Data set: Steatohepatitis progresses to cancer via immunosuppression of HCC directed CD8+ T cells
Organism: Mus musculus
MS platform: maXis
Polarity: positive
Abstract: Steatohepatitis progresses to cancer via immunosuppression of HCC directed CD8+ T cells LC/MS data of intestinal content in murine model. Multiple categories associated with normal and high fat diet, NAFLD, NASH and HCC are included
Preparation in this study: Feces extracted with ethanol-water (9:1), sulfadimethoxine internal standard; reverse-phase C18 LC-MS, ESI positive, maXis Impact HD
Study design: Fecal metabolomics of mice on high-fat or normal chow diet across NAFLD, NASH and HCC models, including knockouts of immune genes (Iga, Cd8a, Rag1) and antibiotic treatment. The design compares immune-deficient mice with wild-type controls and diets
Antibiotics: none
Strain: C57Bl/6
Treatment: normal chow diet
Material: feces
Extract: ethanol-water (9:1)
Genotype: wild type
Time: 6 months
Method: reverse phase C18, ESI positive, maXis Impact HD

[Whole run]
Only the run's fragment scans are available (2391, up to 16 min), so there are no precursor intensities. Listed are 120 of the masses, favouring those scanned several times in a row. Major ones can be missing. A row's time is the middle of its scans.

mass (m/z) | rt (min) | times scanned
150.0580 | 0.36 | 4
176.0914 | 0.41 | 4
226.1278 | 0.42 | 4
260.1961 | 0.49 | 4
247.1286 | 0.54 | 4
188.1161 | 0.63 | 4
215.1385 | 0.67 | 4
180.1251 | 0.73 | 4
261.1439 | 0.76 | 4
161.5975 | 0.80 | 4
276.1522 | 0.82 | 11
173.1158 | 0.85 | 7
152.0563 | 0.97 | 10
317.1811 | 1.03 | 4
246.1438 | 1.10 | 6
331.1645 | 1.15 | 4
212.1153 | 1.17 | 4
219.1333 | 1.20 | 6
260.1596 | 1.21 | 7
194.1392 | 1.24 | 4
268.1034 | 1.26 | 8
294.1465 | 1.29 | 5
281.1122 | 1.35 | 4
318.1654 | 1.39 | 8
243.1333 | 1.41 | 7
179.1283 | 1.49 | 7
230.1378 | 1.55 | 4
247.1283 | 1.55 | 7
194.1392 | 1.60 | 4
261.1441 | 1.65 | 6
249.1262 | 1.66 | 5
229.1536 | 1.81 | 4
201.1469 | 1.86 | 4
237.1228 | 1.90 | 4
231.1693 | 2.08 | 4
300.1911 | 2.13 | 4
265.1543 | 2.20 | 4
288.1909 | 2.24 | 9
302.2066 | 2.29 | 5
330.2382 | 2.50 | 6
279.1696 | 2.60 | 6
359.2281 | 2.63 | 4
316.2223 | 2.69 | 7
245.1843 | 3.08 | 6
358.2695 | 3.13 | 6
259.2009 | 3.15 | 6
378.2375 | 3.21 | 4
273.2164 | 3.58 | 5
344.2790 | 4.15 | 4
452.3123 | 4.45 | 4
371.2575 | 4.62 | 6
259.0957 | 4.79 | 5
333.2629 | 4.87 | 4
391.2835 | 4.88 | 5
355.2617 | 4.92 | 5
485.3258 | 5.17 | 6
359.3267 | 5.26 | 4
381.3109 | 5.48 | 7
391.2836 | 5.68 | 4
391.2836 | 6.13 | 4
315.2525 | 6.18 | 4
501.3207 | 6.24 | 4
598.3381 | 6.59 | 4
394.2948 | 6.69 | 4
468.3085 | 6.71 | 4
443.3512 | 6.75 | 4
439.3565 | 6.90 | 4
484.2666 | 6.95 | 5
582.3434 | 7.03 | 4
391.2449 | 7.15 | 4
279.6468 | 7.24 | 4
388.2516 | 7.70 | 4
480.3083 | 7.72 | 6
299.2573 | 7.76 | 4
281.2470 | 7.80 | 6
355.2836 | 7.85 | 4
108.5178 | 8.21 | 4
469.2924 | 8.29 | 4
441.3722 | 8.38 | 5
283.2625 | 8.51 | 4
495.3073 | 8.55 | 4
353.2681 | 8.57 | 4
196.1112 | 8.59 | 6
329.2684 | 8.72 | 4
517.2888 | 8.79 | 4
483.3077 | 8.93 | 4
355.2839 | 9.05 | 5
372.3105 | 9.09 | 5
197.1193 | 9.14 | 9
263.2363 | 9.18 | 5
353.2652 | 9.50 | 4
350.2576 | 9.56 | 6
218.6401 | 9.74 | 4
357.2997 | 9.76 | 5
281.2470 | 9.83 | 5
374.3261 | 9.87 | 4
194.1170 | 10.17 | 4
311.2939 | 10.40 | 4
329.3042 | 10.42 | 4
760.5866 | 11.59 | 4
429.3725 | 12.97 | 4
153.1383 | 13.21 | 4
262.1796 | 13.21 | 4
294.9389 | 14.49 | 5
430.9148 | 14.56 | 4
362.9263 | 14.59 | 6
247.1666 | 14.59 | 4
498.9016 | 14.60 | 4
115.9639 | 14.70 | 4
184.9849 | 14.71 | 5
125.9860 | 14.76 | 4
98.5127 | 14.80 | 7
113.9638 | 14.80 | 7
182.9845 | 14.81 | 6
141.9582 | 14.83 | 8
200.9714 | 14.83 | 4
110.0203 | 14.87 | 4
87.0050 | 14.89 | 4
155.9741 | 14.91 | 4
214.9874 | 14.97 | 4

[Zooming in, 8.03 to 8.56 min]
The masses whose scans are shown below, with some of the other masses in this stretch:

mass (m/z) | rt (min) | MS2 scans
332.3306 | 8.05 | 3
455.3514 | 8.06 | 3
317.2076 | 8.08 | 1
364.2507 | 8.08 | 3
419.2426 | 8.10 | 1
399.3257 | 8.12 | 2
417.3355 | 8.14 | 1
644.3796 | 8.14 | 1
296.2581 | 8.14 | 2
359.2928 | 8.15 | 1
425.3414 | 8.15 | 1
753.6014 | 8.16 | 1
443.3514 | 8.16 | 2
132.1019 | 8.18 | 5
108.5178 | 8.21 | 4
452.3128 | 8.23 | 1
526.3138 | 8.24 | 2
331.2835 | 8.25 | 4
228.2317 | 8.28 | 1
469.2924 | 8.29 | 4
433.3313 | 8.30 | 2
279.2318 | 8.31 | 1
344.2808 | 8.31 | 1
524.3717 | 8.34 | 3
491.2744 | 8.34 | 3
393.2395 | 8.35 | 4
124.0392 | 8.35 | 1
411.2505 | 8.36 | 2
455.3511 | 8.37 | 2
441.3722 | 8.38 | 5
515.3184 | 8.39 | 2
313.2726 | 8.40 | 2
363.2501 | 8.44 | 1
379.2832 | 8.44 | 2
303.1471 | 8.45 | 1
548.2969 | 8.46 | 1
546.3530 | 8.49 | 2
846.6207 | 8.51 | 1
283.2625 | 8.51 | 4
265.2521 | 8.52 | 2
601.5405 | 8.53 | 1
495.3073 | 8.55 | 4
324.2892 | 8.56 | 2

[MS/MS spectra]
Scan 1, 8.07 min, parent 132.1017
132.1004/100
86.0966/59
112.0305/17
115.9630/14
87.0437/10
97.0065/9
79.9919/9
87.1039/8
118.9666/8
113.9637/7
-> C6H14NO2+; most likely C6H13NO2 as [M+H]+. No structure assigned. (p = 0.89). Class: Carboxylic acids and derivatives.
Annotated peaks:
m/z 132.1004 C6H14NO2+ precursor
m/z 87.0437 C4H7O2+
m/z 86.0966 C5H12N+
Candidates for C6H13NO2 [M+H]+, with the chance of each:
Leucine, CC(C)CC(N)C(=O)O 0.41
Isoleucine, CCC(C)C(N)C(=O)O 0.09
other 0.50

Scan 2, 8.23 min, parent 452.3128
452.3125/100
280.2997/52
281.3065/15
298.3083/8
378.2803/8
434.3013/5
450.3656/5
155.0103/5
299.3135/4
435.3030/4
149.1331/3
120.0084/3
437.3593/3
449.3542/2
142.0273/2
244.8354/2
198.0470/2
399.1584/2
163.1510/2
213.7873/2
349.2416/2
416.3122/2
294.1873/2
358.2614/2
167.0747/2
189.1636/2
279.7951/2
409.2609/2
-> Probably LPE O-17:1, C22H46NO6P, as [M+H]+. (p = 0.75).
Annotated peaks:
m/z 452.3125 C22H47NO6P+ precursor
m/z 434.3013 C22H45NO5P+
m/z 298.3083 C19H40NO+
m/z 280.2997 C19H38N+
m/z 155.0103 C3H8O5P+
m/z 149.1331 C11H17+

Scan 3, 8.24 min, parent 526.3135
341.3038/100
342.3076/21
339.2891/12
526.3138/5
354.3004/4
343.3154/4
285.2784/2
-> Composition C24H49NO9P+; not identified further. (p = 1.00). Class: Glycerophospholipids.
Annotated peaks:
m/z 526.3138 C24H49NO9P+ precursor
m/z 354.3004 C21H40NO3+
m/z 341.3038 C21H41O3+
m/z 339.2891 C21H39O3+

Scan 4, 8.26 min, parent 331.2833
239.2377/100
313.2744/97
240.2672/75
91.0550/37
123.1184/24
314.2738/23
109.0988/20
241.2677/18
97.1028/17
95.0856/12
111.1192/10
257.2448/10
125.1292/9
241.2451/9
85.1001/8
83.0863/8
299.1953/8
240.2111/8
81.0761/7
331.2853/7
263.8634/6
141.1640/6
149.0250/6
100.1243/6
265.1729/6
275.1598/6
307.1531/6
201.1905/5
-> C19H39O4+; most likely C19H38O4 as [M+H]+. No structure assigned. (p = 0.87).
Annotated peaks:
m/z 331.2853 C19H39O4+ precursor
m/z 313.2744 C19H37O3+
m/z 239.2377 C16H31O+
m/z 141.1640 C10H21+
m/z 95.0856 C7H11+
m/z 91.0550 C7H7+
m/z 85.1001 C6H13+
m/z 83.0863 C6H11+

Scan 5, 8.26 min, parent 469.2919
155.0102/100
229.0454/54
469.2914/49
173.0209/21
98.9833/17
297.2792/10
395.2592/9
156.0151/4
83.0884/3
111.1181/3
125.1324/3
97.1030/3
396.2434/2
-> [M+H]+ of LPG O-16:1, C22H45O8P. (p = 0.94).
Annotated peaks:
m/z 469.2914 C22H46O8P+ precursor
m/z 297.2792 C19H37O2+
m/z 229.0454 C6H14O7P+
m/z 173.0209 C3H10O6P+
m/z 155.0102 C3H8O5P+
m/z 98.9833 H4O4P+

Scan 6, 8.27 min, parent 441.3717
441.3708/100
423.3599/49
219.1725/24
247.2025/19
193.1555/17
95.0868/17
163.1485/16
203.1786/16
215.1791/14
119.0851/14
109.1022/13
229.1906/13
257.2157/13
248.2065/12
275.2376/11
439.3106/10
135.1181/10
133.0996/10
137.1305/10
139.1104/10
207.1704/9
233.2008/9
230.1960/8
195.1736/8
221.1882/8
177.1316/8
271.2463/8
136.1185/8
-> Composition C30H49O2+; not identified further. This scan alone may not settle the call.

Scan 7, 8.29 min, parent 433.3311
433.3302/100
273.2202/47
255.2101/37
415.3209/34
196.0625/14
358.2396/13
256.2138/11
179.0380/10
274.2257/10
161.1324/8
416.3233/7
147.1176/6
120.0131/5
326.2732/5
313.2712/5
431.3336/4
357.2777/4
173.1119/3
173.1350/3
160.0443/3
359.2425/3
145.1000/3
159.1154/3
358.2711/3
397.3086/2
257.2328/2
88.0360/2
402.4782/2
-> C27H45O4+; most likely C27H44O4 as [M+H]+. No structure assigned. (p = 0.95).
Annotated peaks:
m/z 433.3302 C27H45O4+ precursor
m/z 415.3209 C27H43O3+
m/z 397.3086 C27H41O2+
m/z 357.2777 C24H37O2+
m/z 313.2712 C19H37O3+
m/z 273.2202 C19H29O+
m/z 255.2101 C19H27+
m/z 161.1324 C12H17+
m/z 147.1176 C11H15+
m/z 145.1000 C11H13+

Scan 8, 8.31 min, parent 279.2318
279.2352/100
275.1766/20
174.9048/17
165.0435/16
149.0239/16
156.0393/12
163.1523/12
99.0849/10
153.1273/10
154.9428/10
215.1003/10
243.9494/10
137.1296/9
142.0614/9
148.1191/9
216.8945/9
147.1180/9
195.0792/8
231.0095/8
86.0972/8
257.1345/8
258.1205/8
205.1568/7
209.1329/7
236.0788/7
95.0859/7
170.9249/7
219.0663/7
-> Low-mass fragments fit 95.0859 C7H11+, 86.0972 C5H12N+. Commonly read as 86.0972 (leucine or isoleucine immonium), though other structures fit.

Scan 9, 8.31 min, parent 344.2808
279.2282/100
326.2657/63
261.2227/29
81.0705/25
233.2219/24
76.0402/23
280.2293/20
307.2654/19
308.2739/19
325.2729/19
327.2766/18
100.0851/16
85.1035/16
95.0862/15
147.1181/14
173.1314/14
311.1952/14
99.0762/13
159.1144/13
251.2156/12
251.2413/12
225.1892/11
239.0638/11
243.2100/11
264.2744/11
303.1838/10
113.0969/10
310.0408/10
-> Low-mass fragments fit 113.0969 C7H13O+, 95.0862 C7H11+, 81.0705 C6H9+.

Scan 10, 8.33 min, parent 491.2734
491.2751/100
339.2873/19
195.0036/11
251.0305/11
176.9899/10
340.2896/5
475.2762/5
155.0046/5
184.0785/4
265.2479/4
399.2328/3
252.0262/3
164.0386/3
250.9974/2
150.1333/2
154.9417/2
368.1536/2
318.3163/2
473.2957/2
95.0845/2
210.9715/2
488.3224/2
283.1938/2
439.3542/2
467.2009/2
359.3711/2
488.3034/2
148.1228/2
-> Elutes with scan 5, and the two masses fit one molecule, C22H45O8P, as [M+H]+ there and [M+Na]+ here. The ion is then C22H45NaO8P+.

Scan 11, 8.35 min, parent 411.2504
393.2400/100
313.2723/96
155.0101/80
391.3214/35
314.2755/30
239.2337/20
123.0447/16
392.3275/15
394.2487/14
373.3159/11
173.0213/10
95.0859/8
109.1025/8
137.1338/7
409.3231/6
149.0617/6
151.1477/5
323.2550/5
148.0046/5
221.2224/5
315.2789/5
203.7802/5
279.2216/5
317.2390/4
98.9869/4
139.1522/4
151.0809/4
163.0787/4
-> Probably LPA 16:0, C19H39O7P, as [M+H]+. (p = 0.71).
Annotated peaks:
m/z 393.2400 C19H38O6P+
m/z 313.2723 C19H37O3+
m/z 173.0213 C3H10O6P+
m/z 155.0101 C3H8O5P+
m/z 151.1477 C11H19+
m/z 123.0447 C7H7O2+
m/z 95.0859 C7H11+

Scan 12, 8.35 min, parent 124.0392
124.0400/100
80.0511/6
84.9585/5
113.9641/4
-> Ion formula probably C6H6NO2+. This scan alone may not settle the call.

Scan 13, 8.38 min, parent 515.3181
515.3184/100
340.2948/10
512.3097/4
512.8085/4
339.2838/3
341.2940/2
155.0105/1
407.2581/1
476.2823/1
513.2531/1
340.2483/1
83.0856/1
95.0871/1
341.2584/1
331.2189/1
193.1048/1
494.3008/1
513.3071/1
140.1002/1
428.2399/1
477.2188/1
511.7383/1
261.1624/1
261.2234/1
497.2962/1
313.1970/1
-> Ion formula probably C25H48NaO9+.

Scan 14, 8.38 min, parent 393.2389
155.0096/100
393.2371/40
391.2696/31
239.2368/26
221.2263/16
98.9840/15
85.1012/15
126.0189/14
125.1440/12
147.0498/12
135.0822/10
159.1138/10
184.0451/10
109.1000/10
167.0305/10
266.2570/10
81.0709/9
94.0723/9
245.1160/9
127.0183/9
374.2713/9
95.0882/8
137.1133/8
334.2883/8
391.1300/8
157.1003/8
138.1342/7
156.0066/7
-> Elutes with scan 11, and the two masses fit one molecule, C19H39O7P, as [M+H]+ there and [M+H-H2O]+ here. The ion is then C19H38O6P+.
Annotated peaks:
m/z 393.2371 C19H38O6P+ precursor
m/z 245.1160 C8H22O6P+
m/z 239.2368 C16H31O+
m/z 221.2263 C16H29+
m/z 157.1003 C12H13+
m/z 155.0096 C3H8O5P+
m/z 109.1000 C8H13+
m/z 98.9840 H4O4P+
m/z 85.1012 C6H13+

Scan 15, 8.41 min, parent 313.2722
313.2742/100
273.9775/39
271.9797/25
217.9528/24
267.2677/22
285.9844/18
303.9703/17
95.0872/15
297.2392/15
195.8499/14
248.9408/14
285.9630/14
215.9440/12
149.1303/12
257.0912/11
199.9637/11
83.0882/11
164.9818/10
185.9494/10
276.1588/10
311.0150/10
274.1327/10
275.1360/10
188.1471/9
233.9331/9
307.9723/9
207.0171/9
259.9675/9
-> Ion formula probably C19H37O3+. The call may need more than this one scan. Some main peaks are unassigned, so the spectrum may be mixed.

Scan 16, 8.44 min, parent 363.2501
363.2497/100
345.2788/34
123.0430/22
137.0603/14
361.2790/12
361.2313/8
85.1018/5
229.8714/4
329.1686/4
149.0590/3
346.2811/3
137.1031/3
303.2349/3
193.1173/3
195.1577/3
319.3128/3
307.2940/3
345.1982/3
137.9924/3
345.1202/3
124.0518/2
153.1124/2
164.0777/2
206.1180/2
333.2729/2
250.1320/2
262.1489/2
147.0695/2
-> Ion formula probably C20H36NaO4+. This scan alone may not settle the call.

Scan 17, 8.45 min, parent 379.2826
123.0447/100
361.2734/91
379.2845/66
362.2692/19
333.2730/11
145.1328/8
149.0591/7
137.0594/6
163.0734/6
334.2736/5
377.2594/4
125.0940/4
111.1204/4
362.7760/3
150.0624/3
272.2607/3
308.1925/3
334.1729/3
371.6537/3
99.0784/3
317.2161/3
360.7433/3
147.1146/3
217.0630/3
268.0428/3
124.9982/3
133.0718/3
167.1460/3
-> Composition C23H39O4+; not identified further. This scan alone may not settle the call. (p = 0.94).
Annotated peaks:
m/z 379.2845 C23H39O4+ precursor
m/z 361.2734 C23H37O3+
m/z 149.0591 C9H9O2+
m/z 137.0594 C8H9O2+
m/z 123.0447 C7H7O2+

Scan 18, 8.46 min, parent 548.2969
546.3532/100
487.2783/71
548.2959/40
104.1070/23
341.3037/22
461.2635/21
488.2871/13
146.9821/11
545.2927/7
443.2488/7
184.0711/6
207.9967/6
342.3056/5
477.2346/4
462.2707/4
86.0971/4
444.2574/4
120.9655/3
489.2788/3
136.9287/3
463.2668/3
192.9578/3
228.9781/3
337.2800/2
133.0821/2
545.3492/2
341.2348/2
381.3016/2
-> Composition C24H48NNaO9P+; not identified further. (p = 0.97). Class: Glycerophospholipids.
Annotated peaks:
m/z 548.2959 C24H48NNaO9P+ precursor
m/z 487.2783 C23H45NaO7P+
m/z 341.3037 C21H41O3+
m/z 207.9967 C3H8NNaO6P+
m/z 146.9821 C2H5NaO4P+
m/z 104.1070 C5H14NO+
m/z 86.0971 C5H12N+

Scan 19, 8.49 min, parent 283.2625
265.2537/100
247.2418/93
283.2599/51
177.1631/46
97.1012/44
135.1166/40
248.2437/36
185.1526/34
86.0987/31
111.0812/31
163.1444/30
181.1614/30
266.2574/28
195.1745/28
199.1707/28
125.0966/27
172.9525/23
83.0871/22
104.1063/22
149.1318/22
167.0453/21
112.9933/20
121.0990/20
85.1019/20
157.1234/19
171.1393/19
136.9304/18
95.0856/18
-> Neutral losses: 2 H2O to 247.2418. Low-mass fragments fit 125.0966 C8H13O+, 111.0812 C7H11O+, 97.1012 C7H13+, 95.0856 C7H11+, 85.1019 C6H13+.

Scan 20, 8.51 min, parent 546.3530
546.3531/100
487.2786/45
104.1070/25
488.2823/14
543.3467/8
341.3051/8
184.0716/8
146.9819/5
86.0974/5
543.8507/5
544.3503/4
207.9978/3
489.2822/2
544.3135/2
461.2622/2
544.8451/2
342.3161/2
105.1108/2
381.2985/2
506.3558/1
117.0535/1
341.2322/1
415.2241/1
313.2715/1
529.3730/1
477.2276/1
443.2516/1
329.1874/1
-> Composition C26H54NNaO7P+; not identified further. (p = 1.00). Class: Glycerophospholipids.
Annotated peaks:
m/z 546.3531 C26H54NNaO7P+ precursor
m/z 487.2786 C23H45NaO7P+
m/z 461.2622 C21H43NaO7P+
m/z 342.3161 C24H40N+
m/z 341.3051 C21H41O3+
m/z 207.9978 C3H8NNaO6P+
m/z 146.9819 C2H5NaO4P+
m/z 104.1070 C5H14NO+

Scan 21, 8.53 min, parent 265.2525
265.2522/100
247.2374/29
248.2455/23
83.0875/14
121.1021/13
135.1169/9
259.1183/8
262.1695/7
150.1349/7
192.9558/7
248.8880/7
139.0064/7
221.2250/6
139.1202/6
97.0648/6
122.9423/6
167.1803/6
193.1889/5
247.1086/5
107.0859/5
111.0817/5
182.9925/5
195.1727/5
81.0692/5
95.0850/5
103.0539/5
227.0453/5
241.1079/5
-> Ion formula probably C18H33O+.

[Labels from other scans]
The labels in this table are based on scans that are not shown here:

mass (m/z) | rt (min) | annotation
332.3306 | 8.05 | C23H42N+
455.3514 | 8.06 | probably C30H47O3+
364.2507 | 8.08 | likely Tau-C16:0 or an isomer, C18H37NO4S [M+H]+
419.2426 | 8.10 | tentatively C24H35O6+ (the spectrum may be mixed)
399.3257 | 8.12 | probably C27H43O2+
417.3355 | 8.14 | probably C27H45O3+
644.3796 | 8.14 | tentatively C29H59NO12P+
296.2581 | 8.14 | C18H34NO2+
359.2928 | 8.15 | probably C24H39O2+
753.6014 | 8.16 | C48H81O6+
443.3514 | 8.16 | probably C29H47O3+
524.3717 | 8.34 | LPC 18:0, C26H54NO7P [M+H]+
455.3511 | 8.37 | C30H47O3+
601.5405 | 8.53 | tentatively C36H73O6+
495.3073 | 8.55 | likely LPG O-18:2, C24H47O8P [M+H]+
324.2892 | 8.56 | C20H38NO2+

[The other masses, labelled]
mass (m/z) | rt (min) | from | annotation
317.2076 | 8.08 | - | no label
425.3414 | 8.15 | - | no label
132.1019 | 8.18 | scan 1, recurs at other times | probably C6H13NO2 [M+H]+ (perhaps background, or a peak's tail)
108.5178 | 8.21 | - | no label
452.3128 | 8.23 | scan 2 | likely LPE O-17:1, C22H46NO6P [M+H]+
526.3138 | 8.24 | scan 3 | C24H49NO9P+
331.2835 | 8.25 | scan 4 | probably C19H38O4 [M+H]+
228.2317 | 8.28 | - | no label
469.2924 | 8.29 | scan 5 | LPG O-16:1, C22H45O8P [M+H]+
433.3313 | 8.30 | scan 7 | probably C27H44O4 [M+H]+
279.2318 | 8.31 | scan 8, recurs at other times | no label (perhaps background, or a peak's tail)
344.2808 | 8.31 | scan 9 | no label
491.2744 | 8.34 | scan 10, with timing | probably [M+Na]+ of the molecule that gives 469.2924 (LPG O-16:1)
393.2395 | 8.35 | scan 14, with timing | probably [M+H-H2O]+ of the molecule that gives 411.2505 (likely LPA 16:0)
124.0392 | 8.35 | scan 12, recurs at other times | tentatively C6H6NO2+ (perhaps background, or a peak's tail)
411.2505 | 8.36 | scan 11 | likely LPA 16:0, C19H39O7P [M+H]+
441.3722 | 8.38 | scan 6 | probably C30H49O2+
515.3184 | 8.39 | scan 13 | tentatively C25H48NaO9+
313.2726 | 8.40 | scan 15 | tentatively C19H37O3+ (the spectrum may be mixed)
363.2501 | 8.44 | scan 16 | tentatively C20H36NaO4+
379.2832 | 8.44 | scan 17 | probably C23H39O4+
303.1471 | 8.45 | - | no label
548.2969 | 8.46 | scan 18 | C24H48NNaO9P+
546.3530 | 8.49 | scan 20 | C26H54NNaO7P+
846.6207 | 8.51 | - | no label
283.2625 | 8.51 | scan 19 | no label
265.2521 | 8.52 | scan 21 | tentatively C18H33O+

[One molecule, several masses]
- At 8.29 min, 2 masses probably come from one molecule, LPG O-16:1 (C22H45O8P): 469.2924 [M+H]+ and 491.2744 [M+Na]+.
- At 8.36 min, 2 masses probably come from one molecule, likely LPA 16:0 (C19H39O7P): 411.2505 [M+H]+ and 393.2395 [M+H-H2O]+.